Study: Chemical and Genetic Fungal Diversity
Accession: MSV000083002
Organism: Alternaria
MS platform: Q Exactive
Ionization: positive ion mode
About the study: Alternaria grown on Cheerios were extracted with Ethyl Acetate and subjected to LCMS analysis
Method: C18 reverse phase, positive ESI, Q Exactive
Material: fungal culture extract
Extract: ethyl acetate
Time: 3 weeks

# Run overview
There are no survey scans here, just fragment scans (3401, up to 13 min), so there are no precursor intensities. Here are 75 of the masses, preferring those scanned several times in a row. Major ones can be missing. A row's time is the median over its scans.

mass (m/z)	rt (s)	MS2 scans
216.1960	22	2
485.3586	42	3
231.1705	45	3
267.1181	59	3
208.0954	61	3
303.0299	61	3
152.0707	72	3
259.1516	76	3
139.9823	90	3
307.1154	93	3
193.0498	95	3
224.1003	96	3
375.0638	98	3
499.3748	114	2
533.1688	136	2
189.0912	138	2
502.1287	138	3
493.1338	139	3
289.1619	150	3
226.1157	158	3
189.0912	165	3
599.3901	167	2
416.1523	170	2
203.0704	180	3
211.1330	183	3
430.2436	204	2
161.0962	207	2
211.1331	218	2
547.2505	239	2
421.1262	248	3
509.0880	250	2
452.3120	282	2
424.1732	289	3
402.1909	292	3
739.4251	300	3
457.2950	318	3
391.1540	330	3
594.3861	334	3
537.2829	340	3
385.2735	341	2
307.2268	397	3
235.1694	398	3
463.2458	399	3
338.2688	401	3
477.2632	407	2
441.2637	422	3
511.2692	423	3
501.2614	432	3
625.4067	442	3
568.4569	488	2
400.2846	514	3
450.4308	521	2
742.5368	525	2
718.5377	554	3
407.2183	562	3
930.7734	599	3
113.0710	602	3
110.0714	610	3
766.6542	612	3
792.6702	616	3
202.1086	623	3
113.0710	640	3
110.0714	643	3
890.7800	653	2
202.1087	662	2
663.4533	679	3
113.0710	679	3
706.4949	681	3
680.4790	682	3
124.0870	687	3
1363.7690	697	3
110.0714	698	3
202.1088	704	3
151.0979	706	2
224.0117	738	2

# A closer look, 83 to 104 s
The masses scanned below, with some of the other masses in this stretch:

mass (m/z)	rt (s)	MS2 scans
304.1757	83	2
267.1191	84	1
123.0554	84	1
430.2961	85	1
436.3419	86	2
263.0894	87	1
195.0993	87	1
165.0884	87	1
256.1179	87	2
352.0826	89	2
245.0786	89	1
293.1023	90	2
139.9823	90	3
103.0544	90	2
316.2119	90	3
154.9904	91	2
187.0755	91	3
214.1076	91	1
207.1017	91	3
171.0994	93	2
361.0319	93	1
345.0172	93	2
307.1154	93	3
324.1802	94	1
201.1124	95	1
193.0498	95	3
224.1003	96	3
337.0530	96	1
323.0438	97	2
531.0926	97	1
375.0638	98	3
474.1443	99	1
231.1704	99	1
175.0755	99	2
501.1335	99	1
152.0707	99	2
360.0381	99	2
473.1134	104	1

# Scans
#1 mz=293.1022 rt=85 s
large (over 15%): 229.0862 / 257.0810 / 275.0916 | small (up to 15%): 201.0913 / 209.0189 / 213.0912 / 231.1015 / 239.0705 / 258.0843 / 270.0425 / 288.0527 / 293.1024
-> Formula C15H16O6, ion [M+H]+. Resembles Altenuene (COc1cc(O)c2c(c1)C1=CC(O)C(O)CC1(C)OC2=O) but not peak for peak; possibly an isomer.
Annotated peaks: m/z 213.0912 C14H13O2+; m/z 229.0862 C14H13O3+; m/z 231.1015 C14H15O3+; m/z 239.0705 C15H11O3+; m/z 257.0810 C15H13O4+; m/z 275.0916 C15H15O5+; m/z 293.1024 C15H17O6+ (precursor)

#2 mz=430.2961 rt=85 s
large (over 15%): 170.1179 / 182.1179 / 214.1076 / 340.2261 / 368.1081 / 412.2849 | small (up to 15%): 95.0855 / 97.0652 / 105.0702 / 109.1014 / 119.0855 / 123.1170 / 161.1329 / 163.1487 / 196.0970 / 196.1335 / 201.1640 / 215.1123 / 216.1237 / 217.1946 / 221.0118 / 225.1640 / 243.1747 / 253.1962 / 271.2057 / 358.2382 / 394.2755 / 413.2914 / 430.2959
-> C26H39NO4, [M+H]+: CCC(C)c1c(O)c(C(=O)C2C3C(C)CC(C)CC3C=CC2C2(C)OC2C)c(O)n1C or an isomer (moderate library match).
Annotated peaks: m/z 95.0855 C7H11+; m/z 97.0652 C6H9O+; m/z 105.0702 C8H9+; m/z 109.1014 C8H13+; m/z 119.0855 C9H11+; m/z 161.1329 C12H17+; m/z 163.1487 C12H19+; m/z 170.1179 C9H16NO2+; m/z 182.1179 C10H16NO2+; m/z 196.0970 C10H14NO3+; m/z 196.1335 C11H18NO2+; m/z 201.1640 C15H21+; m/z 214.1076 C10H16NO4+; m/z 217.1946 C16H25+; m/z 225.1640 C17H21+; m/z 243.1747 C17H23O+; m/z 358.2382 C22H32NO3+; m/z 394.2755 C26H36NO2+; m/z 412.2849 C26H38NO3+; m/z 430.2959 C26H40NO4+ (precursor)

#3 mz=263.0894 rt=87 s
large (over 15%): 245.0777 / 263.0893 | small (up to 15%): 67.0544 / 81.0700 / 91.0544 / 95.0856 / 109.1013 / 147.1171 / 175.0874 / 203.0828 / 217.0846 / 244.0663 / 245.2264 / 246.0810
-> Tentative composition C12H16NaO5+. A better scan would help confirm this. Estimated probability 0.60.
Chance of each structure for C12H16O5 [M+Na]+: CMPF, CCCc1oc(CCC(=O)O)c(C(=O)O)c1C 0.34; not listed 0.66
Annotated peaks: m/z 81.0700 C6H9+; m/z 91.0544 C7H7+; m/z 95.0856 C7H11+; m/z 217.0846 C11H14NaO3+; m/z 245.0777 C12H14NaO4+; m/z 263.0893 C12H16NaO5+ (precursor)

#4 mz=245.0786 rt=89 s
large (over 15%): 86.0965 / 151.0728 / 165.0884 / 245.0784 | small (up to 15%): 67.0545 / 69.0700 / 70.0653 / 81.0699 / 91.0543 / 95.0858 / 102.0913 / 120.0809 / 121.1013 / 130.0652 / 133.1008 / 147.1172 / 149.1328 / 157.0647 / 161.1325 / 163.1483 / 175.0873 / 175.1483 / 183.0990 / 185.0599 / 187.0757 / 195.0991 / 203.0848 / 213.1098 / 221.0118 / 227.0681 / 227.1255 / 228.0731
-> Losses from the precursor: H2O to 227.0681. Small ions: 91.0543 C7H7+, 86.0965 C5H12N+, 70.0653 C4H8N+.

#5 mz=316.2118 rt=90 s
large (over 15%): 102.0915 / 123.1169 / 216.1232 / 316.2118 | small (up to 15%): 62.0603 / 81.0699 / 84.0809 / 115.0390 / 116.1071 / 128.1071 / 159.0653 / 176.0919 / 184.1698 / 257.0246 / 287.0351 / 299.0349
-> [M+H]+ of C16H29NO5; a weak lead is COC(=O)CCC(=O)OCCN1C(C)(C)CC(O)CC1(C)C or something close to it. Estimated probability 0.52.
Chance of each structure for C16H29NO5 [M+H]+: COC(=O)CCC(=O)OCCN1C(C)(C)CC(O)CC1(C)C 0.16; C=C(CC(=O)OC)OOCCN1C(C)(C)CC(O)CC1(C)C 0.06; COC(=O)CCC(=O)OCCN1C(C)(C)CCC(O)C1(C)C 0.05; COC(=O)CCC(=O)OC1CC(C)(C)N(CCO)C(C)(C)C1 (in silico) 0.03; not listed 0.70
Annotated peaks: m/z 62.0603 C2H8NO+; m/z 81.0699 C6H9+; m/z 84.0809 C5H10N+; m/z 102.0915 C5H12NO+; m/z 115.0390 C5H7O3+; m/z 116.1071 C6H14NO+; m/z 123.1169 C9H15+; m/z 128.1071 C7H14NO+; m/z 159.0653 C7H11O4+; m/z 176.0919 C7H14NO4+; m/z 216.1232 C10H18NO4+; m/z 316.2118 C16H30NO5+ (precursor)

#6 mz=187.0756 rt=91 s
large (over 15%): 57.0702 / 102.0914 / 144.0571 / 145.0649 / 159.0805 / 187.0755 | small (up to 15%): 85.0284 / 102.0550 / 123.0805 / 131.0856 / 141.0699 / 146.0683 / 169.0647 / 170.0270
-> Ion formula C12H11O2+; adduct and structure open. Estimated probability 1.00.
Annotated peaks: m/z 85.0284 C4H5O2+; m/z 131.0856 C10H11+; m/z 141.0699 C11H9+; m/z 144.0571 C10H8O+•; m/z 145.0649 C10H9O+; m/z 159.0805 C11H11O+; m/z 187.0755 C12H11O2+ (precursor)

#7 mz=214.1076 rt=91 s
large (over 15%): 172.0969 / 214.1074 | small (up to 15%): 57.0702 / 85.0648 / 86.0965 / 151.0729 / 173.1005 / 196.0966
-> Ion formula C10H16NO4+; adduct and structure open. Estimated probability 1.00.
Annotated peaks: m/z 57.0702 C4H9+; m/z 85.0648 C5H9O+; m/z 86.0965 C5H12N+; m/z 172.0969 C8H14NO3+; m/z 214.1074 C10H16NO4+ (precursor)

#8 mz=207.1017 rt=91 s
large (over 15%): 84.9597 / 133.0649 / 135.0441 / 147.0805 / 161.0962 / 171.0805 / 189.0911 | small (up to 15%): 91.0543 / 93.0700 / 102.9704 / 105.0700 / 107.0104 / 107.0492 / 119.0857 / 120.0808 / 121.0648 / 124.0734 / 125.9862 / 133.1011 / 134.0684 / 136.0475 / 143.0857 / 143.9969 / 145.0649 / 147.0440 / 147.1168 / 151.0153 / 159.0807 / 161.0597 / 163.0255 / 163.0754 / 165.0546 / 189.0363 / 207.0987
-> Ion formula C12H15O3+; adduct and structure open. Estimated probability 1.00.
Annotated peaks: m/z 93.0700 C7H9+; m/z 105.0700 C8H9+; m/z 133.0649 C9H9O+; m/z 135.0441 C8H7O2+; m/z 143.0857 C11H11+; m/z 145.0649 C10H9O+; m/z 147.0440 C9H7O2+; m/z 147.0805 C10H11O+; m/z 161.0597 C10H9O2+; m/z 161.0962 C11H13O+; m/z 163.0754 C10H11O2+; m/z 171.0805 C12H11O+; m/z 189.0911 C12H13O2+

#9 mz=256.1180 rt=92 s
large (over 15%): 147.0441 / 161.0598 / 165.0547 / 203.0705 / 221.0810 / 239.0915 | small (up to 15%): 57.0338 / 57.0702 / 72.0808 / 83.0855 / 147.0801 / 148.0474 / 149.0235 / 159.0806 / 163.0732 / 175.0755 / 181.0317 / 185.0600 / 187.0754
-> C12H18NO5+; most likely C12H14O5 as [M+NH4]+. No structure assigned. Estimated probability 0.99.
Annotated peaks: m/z 57.0338 C3H5O+; m/z 57.0702 C4H9+; m/z 147.0441 C9H7O2+; m/z 147.0801 C10H11O+; m/z 161.0598 C10H9O2+; m/z 165.0547 C9H9O3+; m/z 175.0755 C11H11O2+; m/z 203.0705 C12H11O3+; m/z 221.0810 C12H13O4+; m/z 239.0915 C12H15O5+

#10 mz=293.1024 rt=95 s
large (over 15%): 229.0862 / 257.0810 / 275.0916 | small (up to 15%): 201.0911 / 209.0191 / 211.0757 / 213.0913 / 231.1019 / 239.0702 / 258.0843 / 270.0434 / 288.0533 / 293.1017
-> Tentative: Altenuene (C15H16O6, [M+H]+), COc1cc(O)c2c(c1)C1=CC(O)C(O)CC1(C)OC2=O, or a close isomer. Compound class: Benzopyrans.
Annotated peaks: m/z 201.0911 C13H13O2+; m/z 211.0757 C14H11O2+; m/z 213.0913 C14H13O2+; m/z 229.0862 C14H13O3+; m/z 231.1019 C14H15O3+; m/z 239.0702 C15H11O3+; m/z 257.0810 C15H13O4+; m/z 275.0916 C15H15O5+; m/z 293.1017 C15H17O6+ (precursor)

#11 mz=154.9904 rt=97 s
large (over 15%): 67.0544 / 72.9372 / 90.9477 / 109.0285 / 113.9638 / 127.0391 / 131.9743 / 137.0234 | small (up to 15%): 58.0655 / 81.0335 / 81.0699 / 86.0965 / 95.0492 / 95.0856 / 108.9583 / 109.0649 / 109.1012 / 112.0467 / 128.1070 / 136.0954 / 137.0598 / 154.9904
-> Likely iron adduct ion: FeC4H7N2O+. Estimated probability 0.93.

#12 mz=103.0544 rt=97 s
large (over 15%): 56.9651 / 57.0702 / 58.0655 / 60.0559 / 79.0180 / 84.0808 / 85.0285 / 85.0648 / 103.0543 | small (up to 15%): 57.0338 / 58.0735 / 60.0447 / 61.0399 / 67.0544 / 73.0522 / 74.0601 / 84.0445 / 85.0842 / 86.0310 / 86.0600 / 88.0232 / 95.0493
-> Unknown.

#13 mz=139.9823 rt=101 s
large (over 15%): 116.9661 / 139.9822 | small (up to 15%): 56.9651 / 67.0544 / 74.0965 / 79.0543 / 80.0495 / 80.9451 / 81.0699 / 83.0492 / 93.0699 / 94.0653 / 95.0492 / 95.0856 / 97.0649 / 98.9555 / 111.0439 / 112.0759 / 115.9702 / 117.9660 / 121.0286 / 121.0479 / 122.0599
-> Unassigned.

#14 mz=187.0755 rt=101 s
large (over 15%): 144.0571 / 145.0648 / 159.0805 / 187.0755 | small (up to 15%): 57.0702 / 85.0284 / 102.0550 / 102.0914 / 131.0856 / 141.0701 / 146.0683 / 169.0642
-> Ion formula C12H11O2+; adduct and structure open. Estimated probability 1.00.
Annotated peaks: m/z 85.0284 C4H5O2+; m/z 131.0856 C10H11+; m/z 141.0701 C11H9+; m/z 144.0571 C10H8O+•; m/z 145.0648 C10H9O+; m/z 159.0805 C11H11O+; m/z 169.0642 C12H9O+; m/z 187.0755 C12H11O2+ (precursor)

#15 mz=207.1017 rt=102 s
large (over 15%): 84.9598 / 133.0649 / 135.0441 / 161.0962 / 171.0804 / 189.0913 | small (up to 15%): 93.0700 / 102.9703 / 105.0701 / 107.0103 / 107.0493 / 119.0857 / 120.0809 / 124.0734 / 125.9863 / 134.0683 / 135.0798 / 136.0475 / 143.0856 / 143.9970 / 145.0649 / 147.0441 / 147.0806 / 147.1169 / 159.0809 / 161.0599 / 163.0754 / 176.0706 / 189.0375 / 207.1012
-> Ion formula C12H15O3+; adduct and structure open. Estimated probability 1.00.
Annotated peaks: m/z 93.0700 C7H9+; m/z 105.0701 C8H9+; m/z 133.0649 C9H9O+; m/z 135.0441 C8H7O2+; m/z 143.0856 C11H11+; m/z 145.0649 C10H9O+; m/z 147.0441 C9H7O2+; m/z 147.0806 C10H11O+; m/z 161.0599 C10H9O2+; m/z 161.0962 C11H13O+; m/z 163.0754 C10H11O2+; m/z 171.0804 C12H11O+; m/z 189.0913 C12H13O2+; m/z 207.1012 C12H15O3+ (precursor)

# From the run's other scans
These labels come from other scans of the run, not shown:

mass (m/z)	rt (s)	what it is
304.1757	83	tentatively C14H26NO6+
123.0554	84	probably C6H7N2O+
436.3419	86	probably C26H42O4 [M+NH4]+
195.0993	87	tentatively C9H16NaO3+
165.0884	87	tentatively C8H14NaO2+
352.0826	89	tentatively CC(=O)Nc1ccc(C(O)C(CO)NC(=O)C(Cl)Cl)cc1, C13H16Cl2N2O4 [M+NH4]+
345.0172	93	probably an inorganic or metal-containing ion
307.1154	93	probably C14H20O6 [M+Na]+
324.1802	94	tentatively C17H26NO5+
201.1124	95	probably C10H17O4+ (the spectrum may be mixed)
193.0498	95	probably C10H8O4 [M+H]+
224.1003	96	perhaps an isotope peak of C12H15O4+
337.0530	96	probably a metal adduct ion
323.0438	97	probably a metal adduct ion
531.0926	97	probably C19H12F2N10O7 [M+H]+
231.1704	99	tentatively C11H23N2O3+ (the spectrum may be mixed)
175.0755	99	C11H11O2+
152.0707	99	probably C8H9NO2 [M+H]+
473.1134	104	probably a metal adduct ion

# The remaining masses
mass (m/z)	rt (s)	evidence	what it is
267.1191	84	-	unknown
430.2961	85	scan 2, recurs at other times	tentatively CCC(C)c1c(O)c(C(=O)C2C3C(C)CC(C)CC3C=CC2C2(C)OC2C)c(O)n1C or an isomer, C26H39NO4 [M+H]+ (perhaps background, or a peak's tail)
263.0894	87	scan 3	tentatively C12H16NaO5+
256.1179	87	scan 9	probably C12H14O5 [M+NH4]+
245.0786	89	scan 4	unknown
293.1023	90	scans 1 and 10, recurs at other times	tentatively Altenuene or an isomer, C15H16O6 [M+H]+ (perhaps background, or a peak's tail)
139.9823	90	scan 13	unknown
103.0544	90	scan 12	unknown
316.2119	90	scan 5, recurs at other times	tentatively COC(=O)CCC(=O)OCCN1C(C)(C)CC(O)CC1(C)C or an isomer, C16H29NO5 [M+H]+, usually a lab contaminant (perhaps background, or a peak's tail)
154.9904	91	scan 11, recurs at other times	probably an iron adduct ion (perhaps background, or a peak's tail)
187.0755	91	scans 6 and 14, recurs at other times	C12H11O2+ (perhaps background, or a peak's tail)
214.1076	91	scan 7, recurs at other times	C10H16NO4+ (perhaps background, or a peak's tail)
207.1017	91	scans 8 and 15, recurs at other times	C12H15O3+ (perhaps background, or a peak's tail)
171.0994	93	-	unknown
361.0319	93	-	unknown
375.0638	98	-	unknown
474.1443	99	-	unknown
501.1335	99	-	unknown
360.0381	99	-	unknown